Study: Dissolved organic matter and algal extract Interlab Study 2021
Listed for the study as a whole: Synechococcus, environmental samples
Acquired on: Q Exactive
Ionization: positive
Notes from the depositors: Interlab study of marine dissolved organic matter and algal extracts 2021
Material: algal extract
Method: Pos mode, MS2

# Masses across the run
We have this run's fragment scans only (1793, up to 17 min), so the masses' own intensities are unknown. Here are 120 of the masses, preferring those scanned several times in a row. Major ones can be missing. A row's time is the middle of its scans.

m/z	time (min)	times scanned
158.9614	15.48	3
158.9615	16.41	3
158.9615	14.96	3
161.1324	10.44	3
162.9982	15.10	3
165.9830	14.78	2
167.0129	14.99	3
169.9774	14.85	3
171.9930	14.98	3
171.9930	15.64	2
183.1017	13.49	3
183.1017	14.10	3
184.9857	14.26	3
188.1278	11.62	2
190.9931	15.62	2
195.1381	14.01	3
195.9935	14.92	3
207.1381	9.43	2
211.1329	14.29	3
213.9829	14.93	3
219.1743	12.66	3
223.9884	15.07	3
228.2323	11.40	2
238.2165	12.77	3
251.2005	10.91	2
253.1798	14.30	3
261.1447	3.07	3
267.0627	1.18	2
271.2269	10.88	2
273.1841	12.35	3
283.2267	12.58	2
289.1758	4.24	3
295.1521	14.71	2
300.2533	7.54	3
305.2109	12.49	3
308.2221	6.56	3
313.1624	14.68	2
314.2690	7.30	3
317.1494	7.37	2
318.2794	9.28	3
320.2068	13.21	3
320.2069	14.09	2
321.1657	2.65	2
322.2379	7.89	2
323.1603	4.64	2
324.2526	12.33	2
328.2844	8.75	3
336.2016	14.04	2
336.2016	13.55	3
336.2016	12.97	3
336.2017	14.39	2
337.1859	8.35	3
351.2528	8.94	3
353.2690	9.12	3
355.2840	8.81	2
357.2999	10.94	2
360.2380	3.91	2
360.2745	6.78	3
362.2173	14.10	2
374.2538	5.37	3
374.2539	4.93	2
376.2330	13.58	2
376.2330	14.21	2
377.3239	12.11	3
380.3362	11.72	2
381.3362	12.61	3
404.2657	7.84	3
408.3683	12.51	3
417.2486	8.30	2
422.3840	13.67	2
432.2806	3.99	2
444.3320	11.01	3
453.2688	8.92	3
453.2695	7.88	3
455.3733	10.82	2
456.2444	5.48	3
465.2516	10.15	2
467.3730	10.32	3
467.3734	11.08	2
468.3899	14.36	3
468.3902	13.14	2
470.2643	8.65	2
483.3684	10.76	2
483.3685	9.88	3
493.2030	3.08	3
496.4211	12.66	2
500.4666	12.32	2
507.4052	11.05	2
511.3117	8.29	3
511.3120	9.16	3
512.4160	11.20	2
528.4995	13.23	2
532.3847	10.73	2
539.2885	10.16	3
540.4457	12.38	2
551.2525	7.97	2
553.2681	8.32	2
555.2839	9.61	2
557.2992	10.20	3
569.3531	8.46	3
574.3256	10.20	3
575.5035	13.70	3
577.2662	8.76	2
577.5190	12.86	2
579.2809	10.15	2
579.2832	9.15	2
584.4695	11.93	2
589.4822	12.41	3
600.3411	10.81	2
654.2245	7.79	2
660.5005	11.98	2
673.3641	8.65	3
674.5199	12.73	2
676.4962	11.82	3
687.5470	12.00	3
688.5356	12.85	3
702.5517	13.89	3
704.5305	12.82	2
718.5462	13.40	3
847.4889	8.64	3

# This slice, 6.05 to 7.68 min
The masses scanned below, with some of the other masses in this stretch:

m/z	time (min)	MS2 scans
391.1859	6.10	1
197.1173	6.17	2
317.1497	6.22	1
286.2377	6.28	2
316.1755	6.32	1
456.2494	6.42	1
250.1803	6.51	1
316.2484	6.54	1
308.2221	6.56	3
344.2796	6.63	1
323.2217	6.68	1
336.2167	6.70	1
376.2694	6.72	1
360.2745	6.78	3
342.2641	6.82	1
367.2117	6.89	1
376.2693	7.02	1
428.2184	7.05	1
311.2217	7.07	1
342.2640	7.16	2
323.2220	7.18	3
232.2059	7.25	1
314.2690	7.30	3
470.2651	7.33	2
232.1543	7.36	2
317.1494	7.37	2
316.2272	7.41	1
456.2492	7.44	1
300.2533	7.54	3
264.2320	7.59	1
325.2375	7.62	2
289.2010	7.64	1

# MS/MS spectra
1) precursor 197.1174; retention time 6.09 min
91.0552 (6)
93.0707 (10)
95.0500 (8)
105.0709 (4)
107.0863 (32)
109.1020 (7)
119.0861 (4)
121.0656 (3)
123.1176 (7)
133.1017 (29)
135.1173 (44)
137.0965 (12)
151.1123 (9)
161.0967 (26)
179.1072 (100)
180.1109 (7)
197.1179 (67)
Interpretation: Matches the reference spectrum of Loliolide. Formula C11H16O3, ion [M+H]+, structure CC1(C)CC(O)CC2(C)OC(=O)C=C12. Belongs to Organoheterocyclic compounds / Benzofurans.
Fragment ions:
197.1179 = precursor
179.1072 = C11H15O2+ (loss of H2O)
161.0967 = C11H13O+ (loss of 2 H2O)
151.1123 = C10H15O+ (loss of CH2O2)
121.0656 = C8H9O+ (loss of C3H8O2)
119.0861 = C9H11+ (loss of C2H6O3)
109.1020 = C8H13+ (loss of C3H4O3)
107.0863 = C8H11+ (loss of C3H6O3)
105.0709 = C8H9+ (loss of C3H8O3)
95.0500 = C6H7O+
93.0707 = C7H9+
91.0552 = C7H7+

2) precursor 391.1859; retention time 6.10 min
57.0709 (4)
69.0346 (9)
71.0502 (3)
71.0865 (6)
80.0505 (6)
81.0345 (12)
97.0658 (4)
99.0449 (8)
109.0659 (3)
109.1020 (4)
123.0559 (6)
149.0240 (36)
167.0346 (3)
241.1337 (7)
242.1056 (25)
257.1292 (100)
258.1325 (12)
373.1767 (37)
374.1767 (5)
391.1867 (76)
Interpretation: Likely formula C20H26N2O6 ([M+H]+, ion C20H27N2O6+).
Fragment ions:
391.1867 = precursor
373.1767 = C20H25N2O5+ (loss of H2O)
257.1292 = C15H17N2O2+
242.1056 = C14H14N2O2+•
149.0240 = C8H5O3+
123.0559 = C6H7N2O+
109.1020 = C8H13+
99.0449 = C5H7O2+
81.0345 = C5H5O+
80.0505 = C5H6N+
71.0865 = C5H11+
69.0346 = C4H5O+

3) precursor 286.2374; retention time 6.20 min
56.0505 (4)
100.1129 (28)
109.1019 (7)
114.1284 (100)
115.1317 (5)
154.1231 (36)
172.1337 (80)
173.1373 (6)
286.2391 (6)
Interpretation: Likely formula C16H31NO3 ([M+H]+, ion C16H32NO3+).
Fragment ions:
286.2391 = precursor
172.1337 = C9H18NO2+
154.1231 = C9H16NO+
114.1284 = C7H16N+
109.1019 = C8H13+
100.1129 = C6H14N+

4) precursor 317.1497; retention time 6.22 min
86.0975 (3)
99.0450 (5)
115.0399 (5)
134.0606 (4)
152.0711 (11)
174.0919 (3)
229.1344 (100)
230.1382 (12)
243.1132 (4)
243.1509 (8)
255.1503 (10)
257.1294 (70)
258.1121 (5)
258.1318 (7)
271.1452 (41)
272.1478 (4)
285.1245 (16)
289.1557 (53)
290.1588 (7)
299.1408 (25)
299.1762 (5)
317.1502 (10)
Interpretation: Likely formula C17H20N2O4 ([M+H]+, ion C17H21N2O4+). Likely class: Tetrapyrroles and derivatives.
Ranked candidates for C17H20N2O4 [M+H]+:
CCC1=C(C)C(=O)NC1=Cc1[nH]c(C=O)c(CCC(=O)O)c1C (in silico) 0.11
CCC1=C(C)C(=Cc2[nH]c(C=O)c(CCC(=O)O)c2C)NC1=O (in silico) 0.05
something else 0.84
Fragment ions:
317.1502 = precursor
299.1408 = C17H19N2O3+ (loss of H2O)
289.1557 = C16H21N2O3+ (loss of CO)
285.1245 = C16H17N2O3+ (loss of CH4O)
271.1452 = C16H19N2O2+ (loss of CH2O2)
257.1294 = C15H17N2O2+ (loss of C2H4O2)
255.1503 = C16H19N2O+ (loss of CH2O3)
243.1509 = C15H19N2O+ (loss of C2H2O3)
229.1344 = C14H17N2O+ (loss of C3H4O3)
152.0711 = C8H10NO2+
115.0399 = C5H7O3+
99.0450 = C5H7O2+

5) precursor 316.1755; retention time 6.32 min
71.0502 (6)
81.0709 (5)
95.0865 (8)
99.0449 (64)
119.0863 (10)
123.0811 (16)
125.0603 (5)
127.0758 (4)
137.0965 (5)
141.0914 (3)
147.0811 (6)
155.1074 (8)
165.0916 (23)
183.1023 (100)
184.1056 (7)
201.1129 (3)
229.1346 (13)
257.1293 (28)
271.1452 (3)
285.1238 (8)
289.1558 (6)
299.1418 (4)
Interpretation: Likely formula C15H22O6 ([M+NH4]+, ion C15H26NO6+).
Fragment ions:
183.1023 = C10H15O3+
165.0916 = C10H13O2+
155.1074 = C9H15O2+
147.0811 = C10H11O+
125.0603 = C7H9O2+
119.0863 = C9H11+
99.0449 = C5H7O2+
95.0865 = C7H11+
81.0709 = C6H9+
71.0502 = C4H7O+

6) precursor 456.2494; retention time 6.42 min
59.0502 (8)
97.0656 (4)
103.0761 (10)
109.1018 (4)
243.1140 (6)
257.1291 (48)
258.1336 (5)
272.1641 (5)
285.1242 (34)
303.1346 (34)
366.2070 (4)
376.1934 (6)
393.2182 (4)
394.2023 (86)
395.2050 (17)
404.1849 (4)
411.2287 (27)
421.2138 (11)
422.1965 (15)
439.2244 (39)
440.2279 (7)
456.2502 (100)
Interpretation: The ion is C25H34N3O5+.
Fragment ions:
456.2502 = precursor
439.2244 = C25H31N2O5+ (loss of NH3)
421.2138 = C25H29N2O4+ (loss of H2O + NH3)
394.2023 = C24H28NO4+ (loss of CH6N2O)
393.2182 = C24H29N2O3+ (loss of CH5NO2)
376.1934 = C24H26NO3+
285.1242 = C16H17N2O3+
243.1140 = C14H15N2O2+
109.1018 = C8H13+
103.0761 = C5H11O2+
97.0656 = C6H9O+
59.0502 = C3H7O+

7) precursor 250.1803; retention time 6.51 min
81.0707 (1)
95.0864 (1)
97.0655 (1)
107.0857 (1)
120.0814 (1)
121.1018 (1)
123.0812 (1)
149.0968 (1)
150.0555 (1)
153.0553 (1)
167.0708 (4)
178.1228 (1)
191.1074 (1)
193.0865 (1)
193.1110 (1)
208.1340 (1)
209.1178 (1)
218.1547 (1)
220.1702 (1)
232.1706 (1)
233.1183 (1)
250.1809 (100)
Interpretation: Tentative composition C15H24NO2+.
Fragment ions:
250.1809 = precursor
232.1706 = C15H22NO+ (loss of H2O)
220.1702 = C14H22NO+ (loss of CH2O)
218.1547 = C14H20NO+ (loss of CH4O)
208.1340 = C12H18NO2+ (loss of C3H6)
193.1110 = C11H15NO2+•
191.1074 = C12H15O2+ (loss of C3H9N)
150.0555 = C8H8NO2+
149.0968 = C10H13O+
120.0814 = C8H10N+
107.0857 = C8H11+
97.0655 = C6H9O+
95.0864 = C7H11+
81.0707 = C6H9+

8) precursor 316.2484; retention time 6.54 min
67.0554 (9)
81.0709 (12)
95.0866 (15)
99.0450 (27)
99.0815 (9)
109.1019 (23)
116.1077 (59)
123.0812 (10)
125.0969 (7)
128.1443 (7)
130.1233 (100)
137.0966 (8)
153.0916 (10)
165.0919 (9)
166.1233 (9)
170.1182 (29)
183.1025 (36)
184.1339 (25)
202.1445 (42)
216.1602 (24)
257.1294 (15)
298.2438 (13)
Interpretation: The ion is C17H34NO4+.
Fragment ions:
216.1602 = C11H22NO3+
202.1445 = C10H20NO3+
184.1339 = C10H18NO2+
170.1182 = C9H16NO2+
166.1233 = C10H16NO+
165.0919 = C10H13O2+
153.0916 = C9H13O2+
109.1019 = C8H13+
99.0815 = C6H11O+
99.0450 = C5H7O2+
95.0866 = C7H11+
81.0709 = C6H9+
67.0554 = C5H7+

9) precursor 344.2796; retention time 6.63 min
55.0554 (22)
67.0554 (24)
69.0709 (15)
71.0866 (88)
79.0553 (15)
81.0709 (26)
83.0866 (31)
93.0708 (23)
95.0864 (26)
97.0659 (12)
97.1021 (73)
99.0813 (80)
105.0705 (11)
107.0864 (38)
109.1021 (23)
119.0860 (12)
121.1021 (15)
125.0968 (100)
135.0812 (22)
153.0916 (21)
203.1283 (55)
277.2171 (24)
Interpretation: The ion is C19H38NO4+. Likely class: Fatty Acyls.
Fragment ions:
277.2171 = C18H29O2+
203.1283 = C10H19O4+
153.0916 = C9H13O2+
135.0812 = C9H11O+
119.0860 = C9H11+
109.1021 = C8H13+
107.0864 = C8H11+
105.0705 = C8H9+
99.0813 = C6H11O+
97.1021 = C7H13+
97.0659 = C6H9O+
95.0864 = C7H11+
93.0708 = C7H9+
83.0866 = C6H11+
81.0709 = C6H9+
79.0553 = C6H7+
71.0866 = C5H11+
69.0709 = C5H9+
67.0554 = C5H7+
55.0554 = C4H7+

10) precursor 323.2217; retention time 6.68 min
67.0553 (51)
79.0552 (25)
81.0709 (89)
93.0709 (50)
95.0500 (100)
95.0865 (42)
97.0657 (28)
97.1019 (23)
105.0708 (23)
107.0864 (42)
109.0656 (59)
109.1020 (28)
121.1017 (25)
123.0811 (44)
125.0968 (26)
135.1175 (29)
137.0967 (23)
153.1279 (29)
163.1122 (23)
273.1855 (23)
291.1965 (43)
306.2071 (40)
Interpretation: The ion is C19H31O4+.
Fragment ions:
291.1965 = C18H27O3+ (loss of CH4O)
163.1122 = C11H15O+
153.1279 = C10H17O+
109.1020 = C8H13+
109.0656 = C7H9O+
107.0864 = C8H11+
105.0708 = C8H9+
97.1019 = C7H13+
97.0657 = C6H9O+
95.0865 = C7H11+
95.0500 = C6H7O+
93.0709 = C7H9+
81.0709 = C6H9+
79.0552 = C6H7+
67.0553 = C5H7+

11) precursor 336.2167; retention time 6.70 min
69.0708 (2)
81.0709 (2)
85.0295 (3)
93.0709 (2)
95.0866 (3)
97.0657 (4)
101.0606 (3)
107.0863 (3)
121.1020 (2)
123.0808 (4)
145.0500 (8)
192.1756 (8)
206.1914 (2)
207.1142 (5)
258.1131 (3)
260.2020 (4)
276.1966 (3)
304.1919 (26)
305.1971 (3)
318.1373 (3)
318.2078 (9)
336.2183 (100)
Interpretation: The ion is C19H30NO4+.
Fragment ions:
336.2183 = precursor
318.2078 = C19H28NO3+ (loss of H2O)
304.1919 = C18H26NO3+ (loss of CH4O)
276.1966 = C17H26NO2+ (loss of C2H4O2)
260.2020 = C17H26NO+ (loss of C2H4O3)
206.1914 = C14H24N+
192.1756 = C13H22N+
145.0500 = C6H9O4+
107.0863 = C8H11+
101.0606 = C5H9O2+
97.0657 = C6H9O+
95.0866 = C7H11+
93.0709 = C7H9+
85.0295 = C4H5O2+
81.0709 = C6H9+
69.0708 = C5H9+

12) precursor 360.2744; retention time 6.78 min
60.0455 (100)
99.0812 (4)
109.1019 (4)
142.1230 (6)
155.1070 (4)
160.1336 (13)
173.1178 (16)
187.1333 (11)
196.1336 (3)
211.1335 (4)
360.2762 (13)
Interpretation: Likely formula C19H37NO5 ([M+H]+, ion C19H38NO5+).
Fragment ions:
360.2762 = precursor
187.1333 = C10H19O3+
173.1178 = C9H17O3+
160.1336 = C8H18NO2+
155.1070 = C9H15O2+
142.1230 = C8H16NO+
109.1019 = C8H13+
60.0455 = C2H6NO+

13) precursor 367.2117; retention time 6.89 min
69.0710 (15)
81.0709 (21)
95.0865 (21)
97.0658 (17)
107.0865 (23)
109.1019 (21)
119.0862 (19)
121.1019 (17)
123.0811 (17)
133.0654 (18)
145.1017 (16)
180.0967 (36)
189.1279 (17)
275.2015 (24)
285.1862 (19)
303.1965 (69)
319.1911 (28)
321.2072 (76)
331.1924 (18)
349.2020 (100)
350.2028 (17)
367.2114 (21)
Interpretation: The ion is C20H31O6+.
Fragment ions:
367.2114 = precursor
349.2020 = C20H29O5+ (loss of H2O)
331.1924 = C20H27O4+ (loss of 2 H2O)
321.2072 = C19H29O4+ (loss of CH2O2)
303.1965 = C19H27O3+ (loss of CH2O2 + H2O)
285.1862 = C19H25O2+
275.2015 = C18H27O2+ (loss of C2H4O4)
189.1279 = C13H17O+
145.1017 = C11H13+
133.0654 = C9H9O+
119.0862 = C9H11+
109.1019 = C8H13+
107.0865 = C8H11+
97.0658 = C6H9O+
95.0865 = C7H11+
81.0709 = C6H9+
69.0710 = C5H9+

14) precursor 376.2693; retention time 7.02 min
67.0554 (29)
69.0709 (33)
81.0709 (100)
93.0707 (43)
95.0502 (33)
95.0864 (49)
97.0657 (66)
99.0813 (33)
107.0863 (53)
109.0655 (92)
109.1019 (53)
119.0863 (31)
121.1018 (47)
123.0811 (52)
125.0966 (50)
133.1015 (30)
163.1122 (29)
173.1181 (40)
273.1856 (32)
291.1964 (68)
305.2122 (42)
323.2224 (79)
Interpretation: Likely formula C19H34O6 ([M+NH4]+, ion C19H38NO6+).
Fragment ions:
305.2122 = C19H29O3+
291.1964 = C18H27O3+
273.1856 = C18H25O2+
173.1181 = C9H17O3+
163.1122 = C11H15O+
119.0863 = C9H11+
109.1019 = C8H13+
109.0655 = C7H9O+
107.0863 = C8H11+
99.0813 = C6H11O+
97.0657 = C6H9O+
95.0864 = C7H11+
95.0502 = C6H7O+
93.0707 = C7H9+
81.0709 = C6H9+
69.0709 = C5H9+
67.0554 = C5H7+

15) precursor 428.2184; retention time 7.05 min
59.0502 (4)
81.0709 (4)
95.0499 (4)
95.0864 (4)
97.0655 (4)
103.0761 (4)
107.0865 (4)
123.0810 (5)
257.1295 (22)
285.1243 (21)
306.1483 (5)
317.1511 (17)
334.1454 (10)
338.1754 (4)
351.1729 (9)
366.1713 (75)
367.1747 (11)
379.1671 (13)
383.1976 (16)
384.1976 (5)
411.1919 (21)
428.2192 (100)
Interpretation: The ion is C23H30N3O5+.
Fragment ions:
428.2192 = precursor
383.1976 = C22H27N2O4+ (loss of CH3NO)
379.1671 = C22H23N2O4+
366.1713 = C22H24NO4+ (loss of CH6N2O)
351.1729 = C21H23N2O3+ (loss of C2H7NO2)
334.1454 = C21H20NO3+
317.1511 = C17H21N2O4+
285.1243 = C16H17N2O3+
257.1295 = C15H17N2O2+
107.0865 = C8H11+
103.0761 = C5H11O2+
97.0655 = C6H9O+
95.0864 = C7H11+
95.0499 = C6H7O+
81.0709 = C6H9+
59.0502 = C3H7O+

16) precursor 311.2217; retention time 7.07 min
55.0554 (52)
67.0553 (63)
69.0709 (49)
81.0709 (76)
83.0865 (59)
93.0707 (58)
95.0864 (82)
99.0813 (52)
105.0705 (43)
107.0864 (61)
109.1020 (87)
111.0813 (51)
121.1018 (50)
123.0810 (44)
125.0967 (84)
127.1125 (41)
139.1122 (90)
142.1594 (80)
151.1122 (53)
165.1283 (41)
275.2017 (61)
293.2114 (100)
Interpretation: The ion is C18H31O4+.
Ranked candidates for C18H30O4 [M+H]+:
Sterebin A, CC(=O)C=CC1C(C)(O)C(O)C(O)C2C(C)(C)CCCC21C 0.22
something else 0.78
Fragment ions:
275.2017 = C18H27O2+ (loss of 2 H2O)
165.1283 = C11H17O+
151.1122 = C10H15O+
139.1122 = C9H15O+
127.1125 = C8H15O+
111.0813 = C7H11O+
109.1020 = C8H13+
107.0864 = C8H11+
105.0705 = C8H9+
99.0813 = C6H11O+
95.0864 = C7H11+
93.0707 = C7H9+
83.0865 = C6H11+
81.0709 = C6H9+
69.0709 = C5H9+
67.0553 = C5H7+
55.0554 = C4H7+

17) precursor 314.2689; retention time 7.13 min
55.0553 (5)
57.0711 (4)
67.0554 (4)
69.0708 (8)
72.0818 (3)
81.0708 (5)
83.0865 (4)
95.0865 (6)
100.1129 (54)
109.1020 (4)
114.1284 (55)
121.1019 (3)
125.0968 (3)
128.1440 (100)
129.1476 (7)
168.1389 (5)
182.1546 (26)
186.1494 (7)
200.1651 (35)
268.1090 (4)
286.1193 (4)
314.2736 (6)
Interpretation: The ion is C18H36NO3+.
Fragment ions:
314.2736 = precursor
200.1651 = C11H22NO2+
186.1494 = C10H20NO2+
182.1546 = C11H20NO+
168.1389 = C10H18NO+
128.1440 = C8H18N+
114.1284 = C7H16N+
109.1020 = C8H13+
100.1129 = C6H14N+
95.0865 = C7H11+
81.0708 = C6H9+
69.0708 = C5H9+
55.0553 = C4H7+

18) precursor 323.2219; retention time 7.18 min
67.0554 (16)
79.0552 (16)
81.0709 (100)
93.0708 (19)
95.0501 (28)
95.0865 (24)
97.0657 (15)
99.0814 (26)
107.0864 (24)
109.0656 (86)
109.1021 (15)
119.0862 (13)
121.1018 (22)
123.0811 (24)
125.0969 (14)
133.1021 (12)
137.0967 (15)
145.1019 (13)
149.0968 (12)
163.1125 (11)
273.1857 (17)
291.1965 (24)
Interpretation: The ion is C19H31O4+.
Fragment ions:
291.1965 = C18H27O3+ (loss of CH4O)
273.1857 = C18H25O2+
163.1125 = C11H15O+
149.0968 = C10H13O+
145.1019 = C11H13+
119.0862 = C9H11+
109.1021 = C8H13+
109.0656 = C7H9O+
107.0864 = C8H11+
99.0814 = C6H11O+
97.0657 = C6H9O+
95.0865 = C7H11+
95.0501 = C6H7O+
93.0708 = C7H9+
81.0709 = C6H9+
79.0552 = C6H7+
67.0554 = C5H7+

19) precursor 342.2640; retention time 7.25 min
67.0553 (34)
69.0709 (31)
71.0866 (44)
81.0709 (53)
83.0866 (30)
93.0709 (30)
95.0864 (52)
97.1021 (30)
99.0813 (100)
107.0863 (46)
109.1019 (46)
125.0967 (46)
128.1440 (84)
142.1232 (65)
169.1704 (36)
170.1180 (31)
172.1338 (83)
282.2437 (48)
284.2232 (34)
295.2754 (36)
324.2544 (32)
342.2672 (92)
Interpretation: The ion is C19H36NO4+.
Fragment ions:
342.2672 = precursor
324.2544 = C19H34NO3+ (loss of H2O)
284.2232 = C16H30NO3+ (loss of C3H6O)
282.2437 = C17H32NO2+ (loss of C2H4O2)
172.1338 = C9H18NO2+
170.1180 = C9H16NO2+
142.1232 = C8H16NO+
128.1440 = C8H18N+
109.1019 = C8H13+
107.0863 = C8H11+
99.0813 = C6H11O+
97.1021 = C7H13+
95.0864 = C7H11+
93.0709 = C7H9+
83.0866 = C6H11+
81.0709 = C6H9+
71.0866 = C5H11+
69.0709 = C5H9+
67.0553 = C5H7+

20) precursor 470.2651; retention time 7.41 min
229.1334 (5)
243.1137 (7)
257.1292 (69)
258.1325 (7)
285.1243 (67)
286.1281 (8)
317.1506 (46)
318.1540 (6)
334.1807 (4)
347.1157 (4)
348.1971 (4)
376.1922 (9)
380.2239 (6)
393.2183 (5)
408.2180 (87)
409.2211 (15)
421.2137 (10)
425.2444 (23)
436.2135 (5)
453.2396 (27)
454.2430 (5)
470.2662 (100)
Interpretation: The ion is C26H36N3O5+.
Fragment ions:
470.2662 = precursor
453.2396 = C26H33N2O5+ (loss of NH3)
421.2137 = C25H29N2O4+
408.2180 = C25H30NO4+ (loss of CH6N2O)
393.2183 = C24H29N2O3+ (loss of C2H7NO2)
380.2239 = C24H30NO3+ (loss of C2H6N2O2)
376.1922 = C24H26NO3+
348.1971 = C23H26NO2+
317.1506 = C17H21N2O4+
285.1243 = C16H17N2O3+
257.1292 = C15H17N2O2+
243.1137 = C14H15N2O2+

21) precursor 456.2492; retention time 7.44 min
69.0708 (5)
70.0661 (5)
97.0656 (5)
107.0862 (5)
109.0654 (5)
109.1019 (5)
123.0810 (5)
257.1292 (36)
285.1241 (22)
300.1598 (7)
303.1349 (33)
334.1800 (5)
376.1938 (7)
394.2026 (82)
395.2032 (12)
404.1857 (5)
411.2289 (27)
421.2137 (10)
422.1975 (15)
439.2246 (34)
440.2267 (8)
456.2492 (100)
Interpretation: Losses from the precursor: NH3 to 439.2246. Candidate ion formulas, none certain: C25H34N3O5+ 0.86. Under C25H34N3O5+: assigned product ions: 439.2246 C25H31N2O5+, 421.2137 C25H29N2O4+, 411.2289 C24H31N2O4+, 394.2026 C24H28NO4+, 376.1938 C24H26NO3+, 303.1349 C16H19N2O4+, 285.1241 C16H17N2O3+, 257.1292 C15H17N2O2+, 109.1019 C8H13+, 109.0654 C7H9O+, 107.0862 C8H11+, 97.0656 C6H9O+, 70.0661 C4H8N+, 69.0708 C5H9+. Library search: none.

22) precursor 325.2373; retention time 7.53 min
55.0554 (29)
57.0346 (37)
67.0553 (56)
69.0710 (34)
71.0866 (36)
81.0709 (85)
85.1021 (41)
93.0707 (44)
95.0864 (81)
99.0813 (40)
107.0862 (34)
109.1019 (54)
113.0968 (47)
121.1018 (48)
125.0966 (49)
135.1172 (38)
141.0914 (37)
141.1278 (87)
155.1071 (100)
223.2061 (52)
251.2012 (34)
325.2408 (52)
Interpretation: The ion is C19H33O4+.
Fragment ions:
325.2408 = precursor
251.2012 = C16H27O2+ (loss of C3H6O2)
155.1071 = C9H15O2+
141.1278 = C9H17O+
141.0914 = C8H13O2+
113.0968 = C7H13O+
109.1019 = C8H13+
107.0862 = C8H11+
99.0813 = C6H11O+
95.0864 = C7H11+
93.0707 = C7H9+
85.1021 = C6H13+
81.0709 = C6H9+
71.0866 = C5H11+
69.0710 = C5H9+
67.0553 = C5H7+
57.0346 = C3H5O+
55.0554 = C4H7+

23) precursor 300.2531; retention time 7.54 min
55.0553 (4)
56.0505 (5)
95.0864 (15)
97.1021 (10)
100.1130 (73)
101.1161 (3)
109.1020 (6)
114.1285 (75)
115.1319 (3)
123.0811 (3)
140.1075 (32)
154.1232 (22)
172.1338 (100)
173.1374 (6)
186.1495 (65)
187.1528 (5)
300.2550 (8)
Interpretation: Tentative composition C17H34NO3+.
Fragment ions:
300.2550 = precursor
186.1495 = C10H20NO2+
172.1338 = C9H18NO2+
154.1232 = C9H16NO+
140.1075 = C8H14NO+
114.1285 = C7H16N+
109.1020 = C8H13+
100.1130 = C6H14N+
97.1021 = C7H13+
95.0864 = C7H11+
56.0505 = C3H6N+
55.0553 = C4H7+

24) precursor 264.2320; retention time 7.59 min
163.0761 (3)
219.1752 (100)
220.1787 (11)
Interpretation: The ion is C17H30NO+. Likely class: Benzene and substituted derivatives.
Fragment ions:
219.1752 = C15H23O+ (loss of C2H7N)

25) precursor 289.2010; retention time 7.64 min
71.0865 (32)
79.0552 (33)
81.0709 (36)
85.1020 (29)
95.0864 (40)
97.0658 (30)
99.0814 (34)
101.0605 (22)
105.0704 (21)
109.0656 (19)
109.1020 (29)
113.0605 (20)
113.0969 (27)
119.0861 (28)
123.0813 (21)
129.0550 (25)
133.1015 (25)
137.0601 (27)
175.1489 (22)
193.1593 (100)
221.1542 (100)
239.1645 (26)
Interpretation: Likely formula C15H28O5 ([M+H]+, ion C15H29O5+).
Fragment ions:
221.1542 = C14H21O2+
193.1593 = C13H21O+
175.1489 = C13H19+
137.0601 = C8H9O2+
129.0550 = C6H9O3+
119.0861 = C9H11+
113.0969 = C7H13O+
113.0605 = C6H9O2+
109.1020 = C8H13+
109.0656 = C7H9O+
105.0704 = C8H9+
101.0605 = C5H9O2+
99.0814 = C6H11O+
97.0658 = C6H9O+
95.0864 = C7H11+
85.1020 = C6H13+
81.0709 = C6H9+
79.0552 = C6H7+
71.0865 = C5H11+

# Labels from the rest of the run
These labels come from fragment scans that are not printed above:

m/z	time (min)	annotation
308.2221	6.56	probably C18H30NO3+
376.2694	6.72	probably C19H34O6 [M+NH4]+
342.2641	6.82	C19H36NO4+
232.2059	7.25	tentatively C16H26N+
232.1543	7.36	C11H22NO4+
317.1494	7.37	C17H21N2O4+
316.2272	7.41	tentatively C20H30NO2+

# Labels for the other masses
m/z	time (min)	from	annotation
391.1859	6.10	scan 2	probably C20H26N2O6 [M+H]+
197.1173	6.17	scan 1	putatively Loliolide, C11H16O3 [M+H]+
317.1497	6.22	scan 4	probably C17H20N2O4 [M+H]+
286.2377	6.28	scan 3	probably C16H31NO3 [M+H]+
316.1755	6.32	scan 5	probably C15H22O6 [M+NH4]+
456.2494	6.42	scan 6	C25H34N3O5+
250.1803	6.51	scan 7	tentatively C15H24NO2+
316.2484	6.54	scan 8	C17H34NO4+
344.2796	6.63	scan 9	C19H38NO4+
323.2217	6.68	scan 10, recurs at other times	C19H31O4+ (perhaps background, or a peak's tail)
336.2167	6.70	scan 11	C19H30NO4+
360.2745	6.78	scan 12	probably C19H37NO5 [M+H]+
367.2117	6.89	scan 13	C20H31O6+
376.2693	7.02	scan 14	probably C19H34O6 [M+NH4]+
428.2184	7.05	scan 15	C23H30N3O5+
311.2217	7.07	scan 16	C18H31O4+
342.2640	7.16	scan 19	C19H36NO4+
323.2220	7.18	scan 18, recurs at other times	C19H31O4+ (perhaps background, or a peak's tail)
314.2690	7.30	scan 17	C18H36NO3+
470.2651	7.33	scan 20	C26H36N3O5+
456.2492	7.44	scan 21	unassigned
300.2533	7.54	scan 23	tentatively C17H34NO3+
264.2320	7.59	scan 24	C17H30NO+
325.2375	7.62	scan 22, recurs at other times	C19H33O4+ (perhaps background, or a peak's tail)
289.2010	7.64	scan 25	probably C15H28O5 [M+H]+